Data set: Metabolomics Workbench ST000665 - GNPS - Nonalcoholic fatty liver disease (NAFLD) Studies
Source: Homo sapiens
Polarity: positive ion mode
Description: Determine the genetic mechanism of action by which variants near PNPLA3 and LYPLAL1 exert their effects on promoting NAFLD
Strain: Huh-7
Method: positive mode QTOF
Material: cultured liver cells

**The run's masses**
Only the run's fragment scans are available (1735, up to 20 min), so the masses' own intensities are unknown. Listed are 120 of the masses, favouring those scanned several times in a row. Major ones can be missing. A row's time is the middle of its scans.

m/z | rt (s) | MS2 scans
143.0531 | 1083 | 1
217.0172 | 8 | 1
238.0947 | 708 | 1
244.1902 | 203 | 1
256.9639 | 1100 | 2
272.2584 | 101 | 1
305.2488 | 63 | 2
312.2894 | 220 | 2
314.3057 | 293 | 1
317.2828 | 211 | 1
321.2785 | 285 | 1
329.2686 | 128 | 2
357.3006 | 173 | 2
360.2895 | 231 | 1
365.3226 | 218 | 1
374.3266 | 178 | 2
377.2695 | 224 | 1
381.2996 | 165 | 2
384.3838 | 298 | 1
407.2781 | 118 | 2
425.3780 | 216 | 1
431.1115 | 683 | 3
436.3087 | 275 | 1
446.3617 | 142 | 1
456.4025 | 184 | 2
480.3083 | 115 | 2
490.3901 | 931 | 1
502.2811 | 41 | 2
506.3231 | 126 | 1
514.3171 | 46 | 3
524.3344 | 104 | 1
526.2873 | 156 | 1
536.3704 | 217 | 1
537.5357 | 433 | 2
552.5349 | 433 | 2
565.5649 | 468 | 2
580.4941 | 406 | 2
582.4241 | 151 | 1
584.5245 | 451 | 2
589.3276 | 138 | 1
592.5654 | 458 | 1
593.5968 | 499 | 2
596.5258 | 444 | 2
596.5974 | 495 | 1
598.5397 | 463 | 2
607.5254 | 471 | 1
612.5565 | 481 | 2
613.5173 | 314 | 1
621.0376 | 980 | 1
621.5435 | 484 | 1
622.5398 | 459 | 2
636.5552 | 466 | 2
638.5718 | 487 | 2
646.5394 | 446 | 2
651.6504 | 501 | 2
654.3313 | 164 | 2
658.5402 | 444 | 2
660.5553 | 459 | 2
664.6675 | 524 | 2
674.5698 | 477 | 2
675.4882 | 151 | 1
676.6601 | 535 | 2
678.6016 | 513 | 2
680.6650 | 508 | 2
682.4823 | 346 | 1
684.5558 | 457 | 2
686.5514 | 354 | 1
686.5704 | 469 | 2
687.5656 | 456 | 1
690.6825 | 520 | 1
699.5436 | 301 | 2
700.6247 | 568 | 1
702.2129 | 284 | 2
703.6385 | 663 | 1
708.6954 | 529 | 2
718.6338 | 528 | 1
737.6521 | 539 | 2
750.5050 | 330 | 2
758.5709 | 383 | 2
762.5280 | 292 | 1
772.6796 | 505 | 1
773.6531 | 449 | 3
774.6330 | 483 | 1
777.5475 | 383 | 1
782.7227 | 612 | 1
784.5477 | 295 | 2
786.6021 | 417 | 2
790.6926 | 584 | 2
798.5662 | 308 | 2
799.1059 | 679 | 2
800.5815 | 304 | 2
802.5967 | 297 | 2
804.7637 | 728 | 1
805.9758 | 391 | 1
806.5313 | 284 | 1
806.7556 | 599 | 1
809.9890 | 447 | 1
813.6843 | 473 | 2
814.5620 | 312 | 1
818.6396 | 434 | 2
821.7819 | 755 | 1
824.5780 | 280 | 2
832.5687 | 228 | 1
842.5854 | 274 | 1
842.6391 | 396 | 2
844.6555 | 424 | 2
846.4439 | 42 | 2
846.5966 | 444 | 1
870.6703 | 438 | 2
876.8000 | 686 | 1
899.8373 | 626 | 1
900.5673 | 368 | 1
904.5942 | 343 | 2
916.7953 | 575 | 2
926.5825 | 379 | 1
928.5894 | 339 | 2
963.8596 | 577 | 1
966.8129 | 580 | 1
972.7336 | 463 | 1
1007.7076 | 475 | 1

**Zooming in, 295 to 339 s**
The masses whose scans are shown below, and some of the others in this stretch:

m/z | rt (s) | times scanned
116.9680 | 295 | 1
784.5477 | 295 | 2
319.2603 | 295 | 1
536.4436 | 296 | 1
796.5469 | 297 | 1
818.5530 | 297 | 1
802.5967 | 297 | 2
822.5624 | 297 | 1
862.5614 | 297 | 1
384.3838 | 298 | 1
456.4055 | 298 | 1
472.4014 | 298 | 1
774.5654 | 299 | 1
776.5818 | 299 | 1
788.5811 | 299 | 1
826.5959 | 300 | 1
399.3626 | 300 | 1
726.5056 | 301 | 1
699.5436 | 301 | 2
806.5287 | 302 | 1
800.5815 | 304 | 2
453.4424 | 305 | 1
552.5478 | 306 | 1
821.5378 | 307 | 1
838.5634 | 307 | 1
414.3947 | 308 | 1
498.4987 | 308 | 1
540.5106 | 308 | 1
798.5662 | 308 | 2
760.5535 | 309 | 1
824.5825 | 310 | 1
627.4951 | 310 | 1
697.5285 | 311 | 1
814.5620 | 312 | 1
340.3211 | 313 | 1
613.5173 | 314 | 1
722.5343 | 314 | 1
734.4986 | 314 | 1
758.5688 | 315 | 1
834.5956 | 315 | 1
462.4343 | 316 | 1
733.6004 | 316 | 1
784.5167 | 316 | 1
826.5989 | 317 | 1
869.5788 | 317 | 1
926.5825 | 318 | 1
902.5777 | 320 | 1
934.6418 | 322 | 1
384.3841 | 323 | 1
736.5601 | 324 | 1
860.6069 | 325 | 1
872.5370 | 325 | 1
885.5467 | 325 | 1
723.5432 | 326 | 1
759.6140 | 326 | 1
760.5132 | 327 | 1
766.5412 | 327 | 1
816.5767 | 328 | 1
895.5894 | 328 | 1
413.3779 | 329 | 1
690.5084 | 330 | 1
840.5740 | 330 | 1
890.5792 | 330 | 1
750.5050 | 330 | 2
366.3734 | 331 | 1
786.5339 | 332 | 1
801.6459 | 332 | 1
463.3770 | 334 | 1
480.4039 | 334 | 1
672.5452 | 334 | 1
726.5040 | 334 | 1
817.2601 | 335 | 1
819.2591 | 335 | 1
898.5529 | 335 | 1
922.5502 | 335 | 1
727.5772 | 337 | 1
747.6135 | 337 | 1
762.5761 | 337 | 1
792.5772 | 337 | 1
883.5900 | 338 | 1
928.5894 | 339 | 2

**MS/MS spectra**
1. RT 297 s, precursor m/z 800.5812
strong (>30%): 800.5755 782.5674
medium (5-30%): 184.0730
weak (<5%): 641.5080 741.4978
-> Tentatively the lipid PC 36:3;O (C44H82NO9P, [M+H]+).
Peaks:
  800.5755 C44H83NO9P+ (precursor)
  782.5674 C44H81NO8P+
  641.5080 C41H70O3P+
  184.0730 C5H15NO4P+

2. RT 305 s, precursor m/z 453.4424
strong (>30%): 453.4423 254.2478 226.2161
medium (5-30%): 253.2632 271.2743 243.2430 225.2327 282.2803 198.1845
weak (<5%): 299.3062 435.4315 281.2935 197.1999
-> C28H57N2O2+; most likely C28H56N2O2 as [M+H]+. No structure assigned.
Peaks:
  453.4423 C28H57N2O2+ (precursor)
  435.4315 C28H55N2O+
  299.3062 C18H39N2O+
  282.2803 C18H36NO+
  271.2743 C16H35N2O+
  254.2478 C16H32NO+
  253.2632 C16H33N2+
  243.2430 C14H31N2O+
  226.2161 C14H28NO+
  225.2327 C14H29N2+
  198.1845 C12H24NO+
Structure candidates for C28H56N2O2 [M+H]+, most likely first:
  CCCCCCCCCCCCCC(=O)NCCNC(=O)CCCCCCCCCCC (in silico) 18%
  N-[4-(dodecanoylamino)butyl]dodecanamide, CCCCCCCCCCCC(=O)NCCCCNC(=O)CCCCCCCCCCC 3%
  other 79%

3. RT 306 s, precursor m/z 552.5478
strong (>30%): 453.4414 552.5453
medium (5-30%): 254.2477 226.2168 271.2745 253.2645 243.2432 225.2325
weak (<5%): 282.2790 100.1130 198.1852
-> Ranked ion formulas (unconfirmed): C34H70N3O2+, score 0.17.

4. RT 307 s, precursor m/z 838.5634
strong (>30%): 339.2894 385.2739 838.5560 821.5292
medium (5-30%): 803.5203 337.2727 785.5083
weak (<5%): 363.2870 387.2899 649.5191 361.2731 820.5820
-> Ion formula probably C46H81NO10P+.
Peaks:
  838.5560 C46H81NO10P+ (precursor)
  821.5292 C46H78O10P+
  803.5203 C46H76O9P+
  785.5083 C46H74O8P+
  387.2899 C25H39O3+
  339.2894 C21H39O3+
  337.2727 C21H37O3+

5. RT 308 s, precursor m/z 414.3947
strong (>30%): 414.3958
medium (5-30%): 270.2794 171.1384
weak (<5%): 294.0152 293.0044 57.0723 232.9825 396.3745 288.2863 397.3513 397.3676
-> The ion is C25H52NO3+. Likely class: Fatty Acyls.
Peaks:
  414.3958 C25H52NO3+ (precursor)
  270.2794 C17H36NO+
  171.1384 C10H19O2+

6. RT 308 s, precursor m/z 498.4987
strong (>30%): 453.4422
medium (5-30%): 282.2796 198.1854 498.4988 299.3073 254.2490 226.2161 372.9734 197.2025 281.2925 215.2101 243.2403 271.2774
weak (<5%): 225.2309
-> Mass differences fit C2H7N to 453.4422. Ranked ion formulas (unconfirmed): C30H64N3O2+, score 0.13.

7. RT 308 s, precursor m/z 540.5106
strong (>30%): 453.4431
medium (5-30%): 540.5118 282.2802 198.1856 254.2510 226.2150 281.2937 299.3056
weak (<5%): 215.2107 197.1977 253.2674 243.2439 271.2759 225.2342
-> Ranked ion formulas (unconfirmed): C32H66N3O3+, score 0.12.

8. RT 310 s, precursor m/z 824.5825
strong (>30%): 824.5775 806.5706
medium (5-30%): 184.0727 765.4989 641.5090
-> Tentatively the lipid PC 38:5;O (C46H82NO9P, [M+H]+).
Peaks:
  824.5775 C46H83NO9P+ (precursor)
  806.5706 C46H81NO8P+
  184.0727 C5H15NO4P+

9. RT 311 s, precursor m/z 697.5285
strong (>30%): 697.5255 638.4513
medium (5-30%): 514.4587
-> Lipid SM 32:1;O2 (C37H75N2O6P, [M+Na]+); chains and positions are not fixed.
Peaks:
  697.5255 C37H75N2NaO6P+ (precursor)
  638.4513 C34H66NNaO6P+
  514.4587 C32H61NNaO2+

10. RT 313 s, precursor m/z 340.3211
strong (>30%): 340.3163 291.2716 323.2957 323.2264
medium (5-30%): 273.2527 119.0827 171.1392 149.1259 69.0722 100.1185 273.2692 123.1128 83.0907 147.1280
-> Mass differences fit NH3 to 323.2957. Fragments with one fitting formula: 171.1392 C10H19O2+.

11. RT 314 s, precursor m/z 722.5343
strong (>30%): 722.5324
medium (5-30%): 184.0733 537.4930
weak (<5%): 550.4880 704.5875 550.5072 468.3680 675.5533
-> Likely the lipid PS O-32:0 (C38H76NO9P, [M+H]+).
Peaks:
  722.5324 C38H77NO9P+ (precursor)
  537.4930 C37H63NO+•
  468.3680 C27H50NO5+
  184.0733 C5H15NO4P+

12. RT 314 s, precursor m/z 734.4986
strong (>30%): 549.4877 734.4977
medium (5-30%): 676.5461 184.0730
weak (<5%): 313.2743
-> [M+H]+ of PS 32:1, C38H72NO10P (rule-based lipid annotation).
Peaks:
  734.4977 C38H73NO10P+ (precursor)
  549.4877 C35H65O4+

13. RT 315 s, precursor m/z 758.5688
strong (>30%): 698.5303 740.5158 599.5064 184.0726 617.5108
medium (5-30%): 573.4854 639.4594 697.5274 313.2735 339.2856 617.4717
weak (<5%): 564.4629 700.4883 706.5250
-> [M+H]+ of PC 34:2, C42H80NO8P (rule-based lipid annotation). Sum composition; the individual chains are not resolved.
Peaks:
  700.4883 C38H71NO8P+
  639.4594 C36H66NO6P+•
  599.5064 C39H67O4+
  573.4854 C37H65O4+
  564.4629 C34H62NO5+
  313.2735 C19H37O3+
  184.0726 C5H15NO4P+

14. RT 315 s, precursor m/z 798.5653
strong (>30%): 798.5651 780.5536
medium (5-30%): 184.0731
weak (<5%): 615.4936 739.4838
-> C44H81NO9P+; most likely C44H80NO9P as [M+H]+. No structure assigned. Likely class: Glycerophospholipids.
Peaks:
  798.5651 C44H81NO9P+ (precursor)
  780.5536 C44H79NO8P+
  184.0731 C5H15NO4P+

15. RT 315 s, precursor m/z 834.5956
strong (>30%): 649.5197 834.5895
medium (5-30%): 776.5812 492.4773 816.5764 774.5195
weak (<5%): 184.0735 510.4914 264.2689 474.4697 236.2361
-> Ion formula probably C44H84NO13+. This spectrum alone may not be enough to confirm it.

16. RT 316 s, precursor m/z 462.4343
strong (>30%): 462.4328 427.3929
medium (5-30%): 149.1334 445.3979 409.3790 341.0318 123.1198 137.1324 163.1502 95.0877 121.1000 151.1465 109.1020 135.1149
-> Fragments with one fitting formula: 149.1334 C11H17+, 137.1324 C10H17+, 109.1020 C8H13+.

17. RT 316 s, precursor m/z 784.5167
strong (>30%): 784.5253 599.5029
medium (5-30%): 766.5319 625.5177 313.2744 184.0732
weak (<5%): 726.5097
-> phosphatidylserine; PS 36:4; C42H74NO10P; [M+H]+. Only the total of carbons and double bonds is known.
Peaks:
  726.5097 C40H73NO8P+
  625.5177 C41H69O4+
  599.5029 C39H67O4+
  313.2744 C19H37O3+

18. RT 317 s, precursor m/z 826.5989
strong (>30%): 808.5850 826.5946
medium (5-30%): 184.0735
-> C46H85NO9P+; most likely C46H84NO9P as [M+H]+. No structure assigned. Likely class: Glycerophospholipids.
Peaks:
  826.5946 C46H85NO9P+ (precursor)
  808.5850 C46H83NO8P+
  184.0735 C5H15NO4P+

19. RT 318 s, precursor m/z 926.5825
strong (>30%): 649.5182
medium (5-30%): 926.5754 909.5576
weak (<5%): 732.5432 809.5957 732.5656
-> C49H85NO13P+; most likely C49H81O13P as [M+NH4]+. No structure assigned. Likely class: Glycerophospholipids.

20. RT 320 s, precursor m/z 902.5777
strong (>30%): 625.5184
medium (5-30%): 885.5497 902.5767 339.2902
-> C47H85NO13P+; most likely C47H81O13P as [M+NH4]+. No structure assigned. Likely class: Glycerophospholipids.
Peaks:
  902.5767 C47H85NO13P+ (precursor)
  885.5497 C47H82O13P+
  339.2902 C21H39O3+

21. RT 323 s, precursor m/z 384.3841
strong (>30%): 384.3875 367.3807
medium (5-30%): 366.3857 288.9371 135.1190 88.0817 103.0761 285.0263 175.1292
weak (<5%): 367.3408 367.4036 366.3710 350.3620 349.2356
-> Fragments with one fitting formula: 103.0761 C5H11O2+. Ranked ion formulas (unconfirmed): C24H50NO2+, score 0.35.

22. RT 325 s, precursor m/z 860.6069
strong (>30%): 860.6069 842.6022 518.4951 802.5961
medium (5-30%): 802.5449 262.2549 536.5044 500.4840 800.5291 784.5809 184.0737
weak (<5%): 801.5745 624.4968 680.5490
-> Tentatively the lipid Hex2Cer 34:2;O2 (C46H85NO13, [M+H]+).
Peaks:
  860.6069 C46H86NO13+ (precursor)
  842.6022 C46H84NO12+
  802.5449 C43H78O13+•
  801.5745 C44H81O12+
  800.5291 C43H76O13+•
  784.5809 C40H82NO13+
  680.5490 C40H74NO7+
  536.5044 C34H66NO3+
  518.4951 C34H64NO2+
  500.4840 C34H62NO+
  262.2549 C18H32N+

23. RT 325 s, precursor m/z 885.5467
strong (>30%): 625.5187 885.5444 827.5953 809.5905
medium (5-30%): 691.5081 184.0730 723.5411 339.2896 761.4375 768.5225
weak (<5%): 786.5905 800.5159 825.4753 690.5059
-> C47H82O13P+; most likely C47H81O13P as [M+H]+. No structure assigned. Likely class: Glycerophospholipids.
Peaks:
  885.5444 C47H82O13P+ (precursor)
  723.5411 C42H75O9+
  691.5081 C41H72O6P+
  339.2896 C21H39O3+

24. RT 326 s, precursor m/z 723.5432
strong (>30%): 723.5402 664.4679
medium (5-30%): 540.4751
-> Tentatively the lipid SM 34:2;O2 (C39H77N2O6P, [M+Na]+).
Peaks:
  723.5402 C39H77N2NaO6P+ (precursor)
  664.4679 C36H68NNaO6P+

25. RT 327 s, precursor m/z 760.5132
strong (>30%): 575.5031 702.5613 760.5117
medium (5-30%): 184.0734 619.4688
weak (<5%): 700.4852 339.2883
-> Lipid: PS 34:2 (C40H74NO10P, [M+H]+).
Peaks:
  760.5117 C40H75NO10P+ (precursor)
  619.4688 C34H68O7P+
  575.5031 C37H67O4+

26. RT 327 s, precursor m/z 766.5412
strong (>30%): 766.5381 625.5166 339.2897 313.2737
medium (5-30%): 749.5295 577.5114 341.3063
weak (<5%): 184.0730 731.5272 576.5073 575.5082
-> Ion formula probably C43H77NO8P+. A better scan would help confirm this.
Peaks:
  766.5381 C43H77NO8P+ (precursor)
  341.3063 C21H41O3+
  339.2897 C21H39O3+
  313.2737 C19H37O3+
  184.0730 C5H15NO4P+

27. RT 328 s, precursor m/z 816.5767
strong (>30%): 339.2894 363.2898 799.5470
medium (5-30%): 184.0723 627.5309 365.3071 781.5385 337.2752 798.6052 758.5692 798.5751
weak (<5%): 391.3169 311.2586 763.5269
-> C44H83NO10P+; most likely C44H79O10P as [M+NH4]+. No structure assigned. Likely class: Glycerophospholipids.
Peaks:
  799.5470 C44H80O10P+
  781.5385 C44H78O9P+
  758.5692 C42H81NO8P+
  365.3071 C23H41O3+
  363.2898 C23H39O3+
  339.2894 C21H39O3+
  337.2752 C21H37O3+
  311.2586 C19H35O3+

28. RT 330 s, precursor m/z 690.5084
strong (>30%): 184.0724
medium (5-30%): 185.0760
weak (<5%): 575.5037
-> PC 29:1, C37H72NO8P, [M+H]+; phosphatidylcholine by its class-specific fragments.

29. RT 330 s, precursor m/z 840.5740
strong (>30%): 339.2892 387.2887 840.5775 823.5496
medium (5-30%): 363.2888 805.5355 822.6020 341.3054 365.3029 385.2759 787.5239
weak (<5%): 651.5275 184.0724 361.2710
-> C46H83NO10P+; most likely C46H79O10P as [M+NH4]+. No structure assigned. Likely class: Glycerophospholipids.
Peaks:
  840.5775 C46H83NO10P+ (precursor)
  823.5496 C46H80O10P+
  805.5355 C46H78O9P+
  787.5239 C46H76O8P+
  387.2887 C25H39O3+
  385.2759 C25H37O3+
  363.2888 C23H39O3+
  341.3054 C21H41O3+
  339.2892 C21H39O3+

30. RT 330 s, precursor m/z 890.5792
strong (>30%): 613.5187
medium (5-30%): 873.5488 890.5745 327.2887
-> PI 37:4, C46H81O13P, [M+NH4]+; phosphatidylinositol by its class-specific fragments. Sum composition; the individual chains are not resolved.
Peaks:
  890.5745 C46H85NO13P+ (precursor)
  873.5488 C46H82O13P+
  613.5187 C40H69O4+
  327.2887 C20H39O3+

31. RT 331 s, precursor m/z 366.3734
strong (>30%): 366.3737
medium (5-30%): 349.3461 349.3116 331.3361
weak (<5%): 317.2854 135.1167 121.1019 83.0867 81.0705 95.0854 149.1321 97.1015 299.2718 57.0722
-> The ion is C24H48NO+.
Peaks:
  366.3737 C24H48NO+ (precursor)
  349.3461 C24H45O+
  331.3361 C24H43+
  149.1321 C11H17+
  135.1167 C10H15+
  121.1019 C9H13+
  97.1015 C7H13+
  95.0854 C7H11+
  81.0705 C6H9+

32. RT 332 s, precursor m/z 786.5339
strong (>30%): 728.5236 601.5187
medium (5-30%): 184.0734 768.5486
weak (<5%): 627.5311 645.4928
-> Lipid PS 36:3 (C42H76NO10P, [M+H]+); chains and positions are not fixed.
Peaks:
  728.5236 C40H75NO8P+
  601.5187 C39H69O4+
  184.0734 C5H15NO4P+

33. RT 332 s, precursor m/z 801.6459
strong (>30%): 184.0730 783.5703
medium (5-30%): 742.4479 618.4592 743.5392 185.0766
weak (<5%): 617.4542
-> Ion formula probably C45H90N2O7P+.
Peaks:
  184.0730 C5H15NO4P+

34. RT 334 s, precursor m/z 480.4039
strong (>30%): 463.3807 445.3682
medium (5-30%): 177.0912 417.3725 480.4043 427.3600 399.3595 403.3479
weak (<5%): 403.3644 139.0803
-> C29H54NO4+; most likely C29H50O4 as [M+NH4]+. No structure assigned.
Peaks:
  480.4043 C29H54NO4+ (precursor)
  463.3807 C29H51O4+
  445.3682 C29H49O3+
  427.3600 C29H47O2+
  417.3725 C28H49O2+
  177.0912 C11H13O2+
Structure candidates for C29H50O4 [M+NH4]+, most likely first:
  CC1=C(CCC(C)(O)CCCC(C)CCCC(C)CCCC(C)C)C(=O)C2(C)OC2(C)C1=O 16%
  Alpha-Tocospiro A, CC(=O)C1(O)C(C)=C(C)C(=O)C12CCC(C)(CCCC(C)CCCC(C)CCCC(C)C)O2 15%
  CC1=C(C)C(=O)C2(CCC(C)(O)CCCC(C)CCCC(C)CCCC(C)C)OC2(C)C1=O 10%
  CC1=C2CCC(C)(CCCC(C)CCCC(C)CCCC(C)C)OC23OC3(C)C(C)(O)C1=O 7%
  CC(=O)C12OC(C)(CCCC(C)CCCC(C)CCCC(C)C)CCC1(O)C(=O)C(C)=C2C 5%
  other 47%

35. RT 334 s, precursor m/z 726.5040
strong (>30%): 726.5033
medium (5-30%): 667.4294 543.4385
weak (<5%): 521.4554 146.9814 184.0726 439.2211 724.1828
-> Lipid PC 30:1 (C38H74NO8P, [M+Na]+); chains and positions are not fixed.
Peaks:
  726.5033 C38H74NNaO8P+ (precursor)
  667.4294 C35H65NaO8P+
  146.9814 C2H5NaO4P+

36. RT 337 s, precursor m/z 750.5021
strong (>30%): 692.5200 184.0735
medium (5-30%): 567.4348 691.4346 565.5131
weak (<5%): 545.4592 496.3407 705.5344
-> Ranked ion formulas (unconfirmed): C40H74NNaO8P+, score 0.29.

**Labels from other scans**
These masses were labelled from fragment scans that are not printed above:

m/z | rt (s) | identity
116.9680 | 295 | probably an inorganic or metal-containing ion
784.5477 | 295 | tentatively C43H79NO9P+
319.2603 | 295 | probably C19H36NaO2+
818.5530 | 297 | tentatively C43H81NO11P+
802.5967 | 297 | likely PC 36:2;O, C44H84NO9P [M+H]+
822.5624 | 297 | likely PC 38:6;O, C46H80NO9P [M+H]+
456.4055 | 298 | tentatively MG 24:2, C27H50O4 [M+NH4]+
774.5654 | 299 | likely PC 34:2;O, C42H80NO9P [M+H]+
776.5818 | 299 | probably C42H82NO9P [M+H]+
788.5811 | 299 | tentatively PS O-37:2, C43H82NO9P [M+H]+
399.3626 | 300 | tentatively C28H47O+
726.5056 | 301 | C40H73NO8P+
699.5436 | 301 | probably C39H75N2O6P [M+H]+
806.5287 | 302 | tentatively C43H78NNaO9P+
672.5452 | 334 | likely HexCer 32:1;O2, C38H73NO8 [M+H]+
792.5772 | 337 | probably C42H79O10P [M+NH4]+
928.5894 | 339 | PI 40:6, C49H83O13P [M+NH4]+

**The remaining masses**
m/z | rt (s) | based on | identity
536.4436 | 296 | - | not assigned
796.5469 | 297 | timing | probably [M+Na]+ of the molecule that gives 774.5654 (likely PC 34:2;O)
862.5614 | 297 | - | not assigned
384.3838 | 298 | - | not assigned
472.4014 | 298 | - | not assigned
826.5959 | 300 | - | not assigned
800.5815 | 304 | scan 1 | tentatively PC 36:3;O, C44H82NO9P [M+H]+
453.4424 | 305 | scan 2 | probably C28H56N2O2 [M+H]+
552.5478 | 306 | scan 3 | not assigned
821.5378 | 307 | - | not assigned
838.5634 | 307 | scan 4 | tentatively C46H81NO10P+
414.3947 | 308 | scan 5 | C25H52NO3+
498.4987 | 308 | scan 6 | not assigned
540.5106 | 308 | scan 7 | not assigned
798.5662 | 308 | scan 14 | probably C44H80NO9P [M+H]+
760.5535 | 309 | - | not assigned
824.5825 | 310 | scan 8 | tentatively PC 38:5;O, C46H82NO9P [M+H]+
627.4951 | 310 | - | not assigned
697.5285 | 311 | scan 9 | SM 32:1;O2, C37H75N2O6P [M+Na]+
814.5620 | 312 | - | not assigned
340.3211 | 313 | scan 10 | not assigned
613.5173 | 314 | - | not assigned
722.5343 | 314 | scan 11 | likely PS O-32:0, C38H76NO9P [M+H]+
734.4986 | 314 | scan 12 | PS 32:1, C38H72NO10P [M+H]+
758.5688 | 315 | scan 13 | PC 34:2, C42H80NO8P [M+H]+
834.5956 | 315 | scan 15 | tentatively C44H84NO13+
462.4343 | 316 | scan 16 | not assigned
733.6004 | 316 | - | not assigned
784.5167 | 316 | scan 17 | PS 36:4, C42H74NO10P [M+H]+
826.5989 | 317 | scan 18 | probably C46H84NO9P [M+H]+
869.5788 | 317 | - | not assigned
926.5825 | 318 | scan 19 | probably C49H81O13P [M+NH4]+
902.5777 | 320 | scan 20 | probably C47H81O13P [M+NH4]+
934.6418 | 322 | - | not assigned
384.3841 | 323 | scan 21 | not assigned
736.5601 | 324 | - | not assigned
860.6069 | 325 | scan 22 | tentatively Hex2Cer 34:2;O2, C46H85NO13 [M+H]+
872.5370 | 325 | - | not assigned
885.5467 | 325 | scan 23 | probably C47H81O13P [M+H]+
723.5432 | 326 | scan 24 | tentatively SM 34:2;O2, C39H77N2O6P [M+Na]+
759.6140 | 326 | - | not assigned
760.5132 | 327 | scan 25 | PS 34:2, C40H74NO10P [M+H]+
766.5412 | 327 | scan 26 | tentatively C43H77NO8P+
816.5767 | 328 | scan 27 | probably C44H79O10P [M+NH4]+
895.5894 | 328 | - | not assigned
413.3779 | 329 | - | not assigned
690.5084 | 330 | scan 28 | PC 29:1, C37H72NO8P [M+H]+
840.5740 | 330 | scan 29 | probably C46H79O10P [M+NH4]+
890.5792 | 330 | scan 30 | PI 37:4, C46H81O13P [M+NH4]+
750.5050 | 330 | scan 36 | not assigned
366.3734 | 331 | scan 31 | C24H48NO+
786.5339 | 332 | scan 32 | PS 36:3, C42H76NO10P [M+H]+
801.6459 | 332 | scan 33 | tentatively C45H90N2O7P+
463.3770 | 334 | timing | probably [M+H]+ of the molecule that gives 480.4039 (C29H50O4)
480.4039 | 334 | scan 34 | probably C29H50O4 [M+NH4]+
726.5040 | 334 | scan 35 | PC 30:1, C38H74NO8P [M+Na]+
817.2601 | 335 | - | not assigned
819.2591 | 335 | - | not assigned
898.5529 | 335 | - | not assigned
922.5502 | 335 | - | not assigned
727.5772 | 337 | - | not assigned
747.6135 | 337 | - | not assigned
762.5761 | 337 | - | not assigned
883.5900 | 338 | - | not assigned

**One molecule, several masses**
- At 299 s, 2 masses probably come from one molecule, likely PC 34:2;O (C42H80NO9P): 774.5654 [M+H]+ and 796.5469 [M+Na]+.
- At 334 s, 2 masses probably come from one molecule, C29H50O4: 480.4039 [M+NH4]+ and 463.3770 [M+H]+.